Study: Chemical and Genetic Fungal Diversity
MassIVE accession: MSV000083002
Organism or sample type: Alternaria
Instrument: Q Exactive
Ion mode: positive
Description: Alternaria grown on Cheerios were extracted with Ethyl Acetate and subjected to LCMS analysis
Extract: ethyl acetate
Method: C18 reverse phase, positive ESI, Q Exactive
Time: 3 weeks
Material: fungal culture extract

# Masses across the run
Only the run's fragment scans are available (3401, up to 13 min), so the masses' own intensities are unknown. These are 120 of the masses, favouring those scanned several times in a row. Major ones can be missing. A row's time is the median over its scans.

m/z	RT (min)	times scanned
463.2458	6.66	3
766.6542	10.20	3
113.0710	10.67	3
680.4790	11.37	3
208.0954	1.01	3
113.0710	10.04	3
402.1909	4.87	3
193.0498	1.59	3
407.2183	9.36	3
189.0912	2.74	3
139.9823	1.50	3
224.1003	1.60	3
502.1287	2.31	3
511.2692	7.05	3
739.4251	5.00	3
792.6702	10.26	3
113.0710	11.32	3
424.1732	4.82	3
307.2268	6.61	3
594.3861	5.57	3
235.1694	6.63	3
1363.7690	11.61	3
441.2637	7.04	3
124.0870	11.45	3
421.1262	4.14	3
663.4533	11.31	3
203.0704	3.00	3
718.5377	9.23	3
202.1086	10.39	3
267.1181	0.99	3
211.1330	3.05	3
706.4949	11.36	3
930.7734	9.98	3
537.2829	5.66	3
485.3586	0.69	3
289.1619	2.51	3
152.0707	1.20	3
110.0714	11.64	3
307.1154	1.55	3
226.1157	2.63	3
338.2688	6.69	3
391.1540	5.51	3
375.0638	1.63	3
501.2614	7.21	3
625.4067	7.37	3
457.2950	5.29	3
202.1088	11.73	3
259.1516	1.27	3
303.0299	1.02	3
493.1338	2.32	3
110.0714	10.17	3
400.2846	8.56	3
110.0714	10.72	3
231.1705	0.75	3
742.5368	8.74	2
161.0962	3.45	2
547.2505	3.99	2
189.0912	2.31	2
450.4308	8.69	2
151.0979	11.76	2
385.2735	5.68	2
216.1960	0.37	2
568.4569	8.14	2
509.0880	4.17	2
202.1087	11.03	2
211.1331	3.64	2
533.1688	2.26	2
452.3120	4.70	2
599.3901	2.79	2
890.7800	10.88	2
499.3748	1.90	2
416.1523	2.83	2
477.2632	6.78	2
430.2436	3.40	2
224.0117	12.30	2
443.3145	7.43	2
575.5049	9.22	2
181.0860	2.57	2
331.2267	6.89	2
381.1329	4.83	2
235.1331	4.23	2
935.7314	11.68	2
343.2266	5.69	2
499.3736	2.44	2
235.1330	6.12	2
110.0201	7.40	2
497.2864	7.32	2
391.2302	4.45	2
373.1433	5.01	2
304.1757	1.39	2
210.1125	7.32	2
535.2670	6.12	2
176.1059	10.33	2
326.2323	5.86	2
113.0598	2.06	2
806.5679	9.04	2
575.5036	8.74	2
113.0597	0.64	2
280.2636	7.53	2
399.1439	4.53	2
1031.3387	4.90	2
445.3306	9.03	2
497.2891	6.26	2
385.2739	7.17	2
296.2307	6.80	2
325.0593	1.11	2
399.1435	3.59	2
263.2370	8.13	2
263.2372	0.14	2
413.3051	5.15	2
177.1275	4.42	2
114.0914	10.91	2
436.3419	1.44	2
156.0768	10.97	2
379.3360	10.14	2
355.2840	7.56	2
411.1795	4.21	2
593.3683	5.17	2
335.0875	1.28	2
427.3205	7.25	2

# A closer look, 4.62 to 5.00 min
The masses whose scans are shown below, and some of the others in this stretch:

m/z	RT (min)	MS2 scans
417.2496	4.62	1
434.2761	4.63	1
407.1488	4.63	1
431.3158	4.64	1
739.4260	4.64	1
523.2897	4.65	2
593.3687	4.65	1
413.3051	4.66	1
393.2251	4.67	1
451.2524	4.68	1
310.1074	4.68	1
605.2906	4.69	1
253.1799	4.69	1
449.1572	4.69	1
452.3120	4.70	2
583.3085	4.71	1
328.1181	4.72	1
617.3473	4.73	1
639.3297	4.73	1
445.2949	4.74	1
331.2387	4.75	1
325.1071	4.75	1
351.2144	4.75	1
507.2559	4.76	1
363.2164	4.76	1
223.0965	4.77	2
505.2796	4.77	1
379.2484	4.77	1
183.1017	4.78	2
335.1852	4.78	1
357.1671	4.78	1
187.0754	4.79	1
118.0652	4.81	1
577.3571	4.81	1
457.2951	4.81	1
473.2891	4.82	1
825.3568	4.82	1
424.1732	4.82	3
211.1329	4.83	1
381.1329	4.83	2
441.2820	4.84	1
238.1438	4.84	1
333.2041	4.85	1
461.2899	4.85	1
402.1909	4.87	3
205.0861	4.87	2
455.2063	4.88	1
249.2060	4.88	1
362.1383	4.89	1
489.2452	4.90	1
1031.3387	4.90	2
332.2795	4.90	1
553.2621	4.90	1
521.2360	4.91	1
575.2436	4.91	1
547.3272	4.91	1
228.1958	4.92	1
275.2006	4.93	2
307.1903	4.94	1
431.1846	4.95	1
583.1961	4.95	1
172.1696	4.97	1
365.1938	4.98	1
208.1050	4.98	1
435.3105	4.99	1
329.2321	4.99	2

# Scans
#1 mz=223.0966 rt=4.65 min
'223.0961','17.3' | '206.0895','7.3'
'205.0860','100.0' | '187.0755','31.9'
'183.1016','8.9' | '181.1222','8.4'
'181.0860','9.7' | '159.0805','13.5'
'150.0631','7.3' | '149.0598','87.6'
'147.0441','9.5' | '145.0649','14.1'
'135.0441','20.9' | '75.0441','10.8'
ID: Fragment formulas: 205.0860 C12H13O3+, 187.0755 C12H11O2+, 159.0805 C11H11O+, 149.0598 C9H9O2+, 145.0649 C10H9O+, 135.0441 C8H7O2+. Composition C12H15O4+; not identified further.

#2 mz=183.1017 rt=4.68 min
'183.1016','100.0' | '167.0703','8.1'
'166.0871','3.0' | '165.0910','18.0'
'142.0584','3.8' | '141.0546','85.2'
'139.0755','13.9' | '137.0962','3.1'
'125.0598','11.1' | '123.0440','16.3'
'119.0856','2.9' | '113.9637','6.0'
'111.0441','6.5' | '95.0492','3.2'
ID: Assigned product ions: 165.0910 C10H13O2+, 141.0546 C7H9O3+. C10H15O3+; most likely C10H14O3 as [M+H]+. No structure assigned.

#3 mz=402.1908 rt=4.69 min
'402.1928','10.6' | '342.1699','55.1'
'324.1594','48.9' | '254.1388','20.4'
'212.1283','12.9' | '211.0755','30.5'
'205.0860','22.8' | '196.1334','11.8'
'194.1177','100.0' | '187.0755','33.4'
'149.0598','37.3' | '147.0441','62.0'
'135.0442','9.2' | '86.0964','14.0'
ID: Composition C22H28NO6+; not identified further.

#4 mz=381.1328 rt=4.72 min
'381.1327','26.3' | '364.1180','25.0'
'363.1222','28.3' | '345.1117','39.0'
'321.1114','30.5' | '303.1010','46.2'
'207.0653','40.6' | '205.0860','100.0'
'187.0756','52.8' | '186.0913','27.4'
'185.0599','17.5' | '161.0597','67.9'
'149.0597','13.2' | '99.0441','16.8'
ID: Mass differences fit H2O to 363.1222, 2 H2O to 345.1117, C2H4O2 to 321.1114. Ion formula probably C22H21O6+. This ion alone may not settle the call.

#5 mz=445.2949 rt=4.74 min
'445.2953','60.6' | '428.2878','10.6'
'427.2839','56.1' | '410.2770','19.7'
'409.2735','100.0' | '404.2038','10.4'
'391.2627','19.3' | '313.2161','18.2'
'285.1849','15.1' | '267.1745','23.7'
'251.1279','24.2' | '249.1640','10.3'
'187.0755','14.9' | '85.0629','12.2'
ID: Fragment formulas: 427.2839 C27H39O4+, 409.2735 C27H37O3+, 391.2627 C27H35O2+, 313.2161 C21H29O2+, 267.1745 C19H23O+, 251.1279 C14H19O4+. Composition C27H41O5+; not identified further.

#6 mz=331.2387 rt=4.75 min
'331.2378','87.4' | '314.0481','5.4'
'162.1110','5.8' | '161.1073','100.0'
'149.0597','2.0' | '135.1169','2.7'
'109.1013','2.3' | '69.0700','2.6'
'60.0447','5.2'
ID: Ion formula probably C20H31N2O2+.

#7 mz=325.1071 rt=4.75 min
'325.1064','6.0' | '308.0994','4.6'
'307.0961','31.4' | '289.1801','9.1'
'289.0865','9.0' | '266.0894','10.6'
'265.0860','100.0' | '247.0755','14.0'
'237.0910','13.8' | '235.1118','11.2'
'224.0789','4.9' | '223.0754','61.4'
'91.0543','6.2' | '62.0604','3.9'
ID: Composition C19H17O5+; not identified further.

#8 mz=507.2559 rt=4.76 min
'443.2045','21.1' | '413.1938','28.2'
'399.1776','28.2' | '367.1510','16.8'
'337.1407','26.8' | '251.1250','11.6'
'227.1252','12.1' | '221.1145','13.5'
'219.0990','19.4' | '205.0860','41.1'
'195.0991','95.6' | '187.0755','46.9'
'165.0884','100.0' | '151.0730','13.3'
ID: No annotation.

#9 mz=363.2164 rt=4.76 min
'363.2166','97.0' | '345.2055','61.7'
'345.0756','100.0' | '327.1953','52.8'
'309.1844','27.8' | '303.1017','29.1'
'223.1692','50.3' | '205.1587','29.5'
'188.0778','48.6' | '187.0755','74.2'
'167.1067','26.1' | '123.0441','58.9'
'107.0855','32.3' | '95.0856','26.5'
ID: Mass differences fit H2O to 345.2055, 2 H2O to 327.1953, 3 H2O to 309.1844. Fragment formulas: 345.2055 C21H29O4+, 327.1953 C21H27O3+, 187.0755 C12H11O2+, 123.0441 C7H7O2+. Composition C21H31O5+; not identified further.

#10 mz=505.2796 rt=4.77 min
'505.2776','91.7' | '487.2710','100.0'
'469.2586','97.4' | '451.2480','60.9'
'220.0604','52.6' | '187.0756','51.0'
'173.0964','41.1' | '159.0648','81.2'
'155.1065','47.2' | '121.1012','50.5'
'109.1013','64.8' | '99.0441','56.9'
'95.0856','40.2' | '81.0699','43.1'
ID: Mass differences fit 2 H2O to 469.2586, 3 H2O to 451.2480. Composition C28H41O8+; not identified further.

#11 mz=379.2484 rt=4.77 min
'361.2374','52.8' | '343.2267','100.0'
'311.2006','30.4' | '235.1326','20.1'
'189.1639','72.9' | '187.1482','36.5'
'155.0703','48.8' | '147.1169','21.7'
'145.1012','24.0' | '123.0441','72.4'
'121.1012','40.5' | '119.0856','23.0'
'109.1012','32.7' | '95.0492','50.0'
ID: Fragment formulas: 361.2374 C22H33O4+, 343.2267 C22H31O3+, 189.1639 C14H21+, 155.0703 C8H11O3+, 123.0441 C7H7O2+, 95.0492 C6H7O+. Composition C22H35O5+; not identified further. Likely class: Prenol lipids.

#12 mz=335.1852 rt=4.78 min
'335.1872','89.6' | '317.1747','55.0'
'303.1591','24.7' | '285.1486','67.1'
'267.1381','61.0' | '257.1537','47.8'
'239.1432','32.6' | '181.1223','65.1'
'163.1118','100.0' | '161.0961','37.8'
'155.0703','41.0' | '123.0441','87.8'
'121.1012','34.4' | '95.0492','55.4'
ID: Composition C19H27O5+; not identified further.

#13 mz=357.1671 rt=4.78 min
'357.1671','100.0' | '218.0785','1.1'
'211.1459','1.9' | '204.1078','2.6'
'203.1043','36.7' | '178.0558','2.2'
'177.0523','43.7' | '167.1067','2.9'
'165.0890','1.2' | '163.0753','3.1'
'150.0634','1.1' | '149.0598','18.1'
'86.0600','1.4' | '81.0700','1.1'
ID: C19H26NaO5+; most likely C19H26O5 as [M+Na]+. No structure assigned.

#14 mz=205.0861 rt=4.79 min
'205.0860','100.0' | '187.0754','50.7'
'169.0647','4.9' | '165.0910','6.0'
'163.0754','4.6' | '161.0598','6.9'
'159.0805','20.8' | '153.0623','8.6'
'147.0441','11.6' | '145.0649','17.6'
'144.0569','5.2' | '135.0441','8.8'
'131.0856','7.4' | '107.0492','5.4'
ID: Composition C12H13O3+; not identified further.

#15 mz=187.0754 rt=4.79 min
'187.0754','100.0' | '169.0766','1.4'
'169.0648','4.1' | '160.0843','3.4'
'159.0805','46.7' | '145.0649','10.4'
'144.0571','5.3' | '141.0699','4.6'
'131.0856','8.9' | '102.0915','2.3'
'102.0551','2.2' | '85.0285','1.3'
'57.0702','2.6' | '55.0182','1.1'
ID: Peaks explained: 159.0805 C11H11O+, 145.0649 C10H9O+. Composition C12H11O2+; not identified further. Possibly formed in the source.

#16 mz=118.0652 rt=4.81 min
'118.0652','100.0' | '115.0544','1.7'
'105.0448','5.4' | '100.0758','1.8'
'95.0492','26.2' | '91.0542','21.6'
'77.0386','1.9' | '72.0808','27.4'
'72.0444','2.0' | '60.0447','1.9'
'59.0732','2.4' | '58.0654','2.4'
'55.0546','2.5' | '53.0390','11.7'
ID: Mass differences fit HCN to 91.0542. Ion formula probably C8H8N+.

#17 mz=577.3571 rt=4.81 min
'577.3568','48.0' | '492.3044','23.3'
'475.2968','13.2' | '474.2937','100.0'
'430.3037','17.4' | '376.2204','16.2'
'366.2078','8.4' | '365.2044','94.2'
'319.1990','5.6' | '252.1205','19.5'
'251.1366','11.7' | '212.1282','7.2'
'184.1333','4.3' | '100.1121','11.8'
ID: C28H50N4NaO7+; most likely C28H50N4O7 as [M+Na]+. No structure assigned.

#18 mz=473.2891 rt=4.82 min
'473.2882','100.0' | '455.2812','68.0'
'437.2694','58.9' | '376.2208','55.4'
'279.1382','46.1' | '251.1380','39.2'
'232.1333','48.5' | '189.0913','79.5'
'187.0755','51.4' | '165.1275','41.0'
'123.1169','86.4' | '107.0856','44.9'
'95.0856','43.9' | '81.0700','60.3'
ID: Peaks explained: 189.0913 C12H13O2+, 123.1169 C9H15+, 81.0700 C6H9+. Composition C28H41O6+; not identified further.

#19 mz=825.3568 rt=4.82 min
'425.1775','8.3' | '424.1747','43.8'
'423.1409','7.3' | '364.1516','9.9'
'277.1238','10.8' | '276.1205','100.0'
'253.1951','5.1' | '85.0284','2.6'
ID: Ion formula probably C44H54N2NaO12+. This ion alone may not settle the call.

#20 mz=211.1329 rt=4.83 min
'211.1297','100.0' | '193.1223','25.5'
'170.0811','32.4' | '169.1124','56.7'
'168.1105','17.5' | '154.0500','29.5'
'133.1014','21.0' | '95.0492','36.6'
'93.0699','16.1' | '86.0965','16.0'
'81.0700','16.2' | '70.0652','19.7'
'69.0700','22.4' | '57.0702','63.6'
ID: Mass differences fit H2O to 193.1223. Fragments with one fitting formula: 133.1014 C10H13+, 95.0492 C6H7O+, 81.0700 C6H9+, 69.0700 C5H9+, 57.0702 C4H9+.

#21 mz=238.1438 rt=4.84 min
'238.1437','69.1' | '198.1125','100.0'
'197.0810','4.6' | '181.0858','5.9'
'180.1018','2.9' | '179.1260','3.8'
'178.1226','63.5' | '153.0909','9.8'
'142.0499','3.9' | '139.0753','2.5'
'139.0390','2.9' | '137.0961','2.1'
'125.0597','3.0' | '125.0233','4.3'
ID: Fragment formulas: 198.1125 C10H16NO3+, 178.1226 C11H16NO+. Composition C13H20NO3+; not identified further.

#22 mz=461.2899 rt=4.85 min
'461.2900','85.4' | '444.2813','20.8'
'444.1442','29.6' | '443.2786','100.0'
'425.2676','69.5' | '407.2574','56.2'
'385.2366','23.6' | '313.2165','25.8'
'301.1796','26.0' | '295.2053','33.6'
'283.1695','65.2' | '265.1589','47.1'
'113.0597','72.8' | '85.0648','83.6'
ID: Assigned ions: 443.2786 C27H39O5+, 425.2676 C27H37O4+, 407.2574 C27H35O3+, 283.1695 C19H23O2+, 113.0597 C6H9O2+, 85.0648 C5H9O+. Composition C27H41O6+; not identified further.

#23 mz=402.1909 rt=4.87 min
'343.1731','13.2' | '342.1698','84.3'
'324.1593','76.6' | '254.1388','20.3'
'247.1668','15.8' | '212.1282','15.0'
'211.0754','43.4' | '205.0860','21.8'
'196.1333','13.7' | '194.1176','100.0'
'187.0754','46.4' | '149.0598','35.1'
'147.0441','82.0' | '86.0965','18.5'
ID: Composition C22H28NO6+; not identified further.

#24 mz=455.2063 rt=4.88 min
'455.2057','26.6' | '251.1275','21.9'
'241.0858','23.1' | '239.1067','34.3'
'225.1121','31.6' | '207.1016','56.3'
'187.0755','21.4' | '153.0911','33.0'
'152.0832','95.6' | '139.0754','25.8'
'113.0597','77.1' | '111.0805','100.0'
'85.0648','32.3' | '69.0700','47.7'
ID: Ion formula probably C26H31O7+.

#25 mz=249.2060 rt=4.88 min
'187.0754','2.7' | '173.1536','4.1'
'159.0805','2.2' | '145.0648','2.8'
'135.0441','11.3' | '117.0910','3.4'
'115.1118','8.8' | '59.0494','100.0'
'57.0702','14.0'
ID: Fragments: 173.1536 C10H21O2+, 115.1118 C7H15O+, 59.0494 C3H7O+, 57.0702 C4H9+. C13H29O4+; most likely C13H28O4 as [M+H]+. No structure assigned.
Ranked candidates for C13H28O4 [M+H]+: Tri(propylene glycol) butyl ether, CCCCOCC(C)OCC(C)OCC(C)O, p=0.11; 2-[2-(2-butoxypropoxy)propoxy]propan-1-ol, CCCCOC(C)COC(C)COC(C)CO, p=0.04; 3-[3-(3-butoxypropoxy)propoxy]propan-1-ol, CCCCOCCCOCCCOCCCO, p=0.03; other, p=0.82

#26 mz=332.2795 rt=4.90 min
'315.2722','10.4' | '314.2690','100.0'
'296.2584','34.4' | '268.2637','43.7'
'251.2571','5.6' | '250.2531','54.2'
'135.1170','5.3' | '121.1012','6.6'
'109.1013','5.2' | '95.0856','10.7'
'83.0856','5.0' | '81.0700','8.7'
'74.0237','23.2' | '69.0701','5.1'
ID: C18H38NO4+; most likely C18H37NO4 as [M+H]+. No structure assigned. Likely class: Fatty Acyls.
Ranked candidates for C18H37NO4 [M+H]+: Simplifungin, CCCCCCC(O)CCCCCCCCC(O)C(N)C(=O)O, p=0.10; CCCCCCCCCCCCCC(O)CC(O)C(N)C(=O)O (in silico), p=0.03; other, p=0.87

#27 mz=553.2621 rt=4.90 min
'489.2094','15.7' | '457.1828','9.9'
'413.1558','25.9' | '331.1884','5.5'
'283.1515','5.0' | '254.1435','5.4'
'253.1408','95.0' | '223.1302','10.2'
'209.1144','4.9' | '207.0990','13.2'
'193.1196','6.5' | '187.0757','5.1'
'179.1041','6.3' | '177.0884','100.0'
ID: Unassigned.

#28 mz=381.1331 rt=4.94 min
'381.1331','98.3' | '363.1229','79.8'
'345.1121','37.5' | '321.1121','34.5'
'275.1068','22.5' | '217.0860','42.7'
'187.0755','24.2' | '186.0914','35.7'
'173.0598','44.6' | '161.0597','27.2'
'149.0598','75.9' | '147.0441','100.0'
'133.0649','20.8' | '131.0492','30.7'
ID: Composition C22H21O6+; not identified further.

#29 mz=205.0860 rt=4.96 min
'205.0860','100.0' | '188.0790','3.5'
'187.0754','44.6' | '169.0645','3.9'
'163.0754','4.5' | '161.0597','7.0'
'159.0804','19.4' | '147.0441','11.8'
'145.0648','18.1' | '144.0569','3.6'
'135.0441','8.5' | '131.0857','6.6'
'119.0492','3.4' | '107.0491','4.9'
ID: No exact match. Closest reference: 8-hydroxy-3-(4-oxopentyl)-3,4-dihydroisochromen-1-one, CC(=O)CCCC1Cc2cccc(O)c2C(=O)O1 ([M+H-H2O]+ 231.1016), shifted by -26.0157 (-C2H2). Ion formula C12H13O3+. Treat the relationship as a lead only.

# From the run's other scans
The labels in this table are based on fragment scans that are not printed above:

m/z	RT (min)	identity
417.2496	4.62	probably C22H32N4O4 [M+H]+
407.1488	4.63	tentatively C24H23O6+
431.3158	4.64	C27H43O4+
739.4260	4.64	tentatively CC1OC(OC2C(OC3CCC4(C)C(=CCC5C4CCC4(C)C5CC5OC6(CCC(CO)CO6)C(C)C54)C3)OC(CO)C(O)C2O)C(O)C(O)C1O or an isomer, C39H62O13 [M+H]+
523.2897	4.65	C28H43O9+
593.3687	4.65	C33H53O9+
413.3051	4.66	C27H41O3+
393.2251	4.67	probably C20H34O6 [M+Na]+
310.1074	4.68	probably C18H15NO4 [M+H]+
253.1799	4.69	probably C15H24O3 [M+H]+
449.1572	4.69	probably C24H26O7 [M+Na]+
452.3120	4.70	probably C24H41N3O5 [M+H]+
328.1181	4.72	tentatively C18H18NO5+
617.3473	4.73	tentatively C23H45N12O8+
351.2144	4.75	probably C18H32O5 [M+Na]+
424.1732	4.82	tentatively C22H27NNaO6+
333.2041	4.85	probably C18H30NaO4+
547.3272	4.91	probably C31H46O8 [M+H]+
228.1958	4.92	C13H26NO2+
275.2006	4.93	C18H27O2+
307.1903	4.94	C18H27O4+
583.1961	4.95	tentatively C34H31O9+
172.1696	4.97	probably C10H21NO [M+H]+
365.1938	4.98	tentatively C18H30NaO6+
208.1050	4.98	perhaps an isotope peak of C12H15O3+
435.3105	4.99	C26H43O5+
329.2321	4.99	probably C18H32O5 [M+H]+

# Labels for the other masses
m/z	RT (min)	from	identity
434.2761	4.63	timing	probably [M+NH4]+ of the molecule that gives 417.2496 (C22H32N4O4)
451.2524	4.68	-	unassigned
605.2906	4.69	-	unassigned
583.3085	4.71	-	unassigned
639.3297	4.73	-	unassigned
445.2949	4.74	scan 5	C27H41O5+
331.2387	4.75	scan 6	tentatively C20H31N2O2+
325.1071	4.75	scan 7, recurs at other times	C19H17O5+ (perhaps background, or a peak's tail)
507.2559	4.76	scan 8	unassigned
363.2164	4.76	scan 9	C21H31O5+
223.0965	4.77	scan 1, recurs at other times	C12H15O4+ (perhaps background, or a peak's tail)
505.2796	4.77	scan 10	C28H41O8+
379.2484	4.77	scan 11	C22H35O5+
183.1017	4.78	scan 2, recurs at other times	probably C10H14O3 [M+H]+ (perhaps background, or a peak's tail)
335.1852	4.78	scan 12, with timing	probably [M+H]+ of the molecule that gives 357.1671 (C19H26O5)
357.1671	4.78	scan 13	probably C19H26O5 [M+Na]+
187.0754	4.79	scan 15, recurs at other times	C12H11O2+ (perhaps background, or a peak's tail)
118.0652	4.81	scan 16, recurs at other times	tentatively C8H8N+ (perhaps background, or a peak's tail)
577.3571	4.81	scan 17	probably C28H50N4O7 [M+Na]+
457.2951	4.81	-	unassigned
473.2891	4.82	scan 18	C28H41O6+
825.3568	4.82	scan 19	tentatively C44H54N2NaO12+
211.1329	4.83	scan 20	unassigned
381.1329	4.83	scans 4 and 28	tentatively C22H21O6+
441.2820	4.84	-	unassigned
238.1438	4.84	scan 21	C13H20NO3+
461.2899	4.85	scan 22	C27H41O6+
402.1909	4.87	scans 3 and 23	C22H28NO6+
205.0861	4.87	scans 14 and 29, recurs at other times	C12H13O3+ (perhaps background, or a peak's tail)
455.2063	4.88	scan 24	tentatively C26H31O7+
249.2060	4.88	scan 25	probably C13H28O4 [M+H]+
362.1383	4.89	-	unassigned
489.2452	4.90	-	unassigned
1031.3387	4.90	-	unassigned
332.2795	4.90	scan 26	probably C18H37NO4 [M+H]+
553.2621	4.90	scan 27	unassigned
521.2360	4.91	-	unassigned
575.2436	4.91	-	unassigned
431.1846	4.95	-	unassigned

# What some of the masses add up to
- At 4.62 min, 2 masses probably come from one molecule, C22H32N4O4: 417.2496 [M+H]+ and 434.2761 [M+NH4]+.
- At 4.78 min, 2 masses probably come from one molecule, C19H26O5: 357.1671 [M+Na]+ and 335.1852 [M+H]+.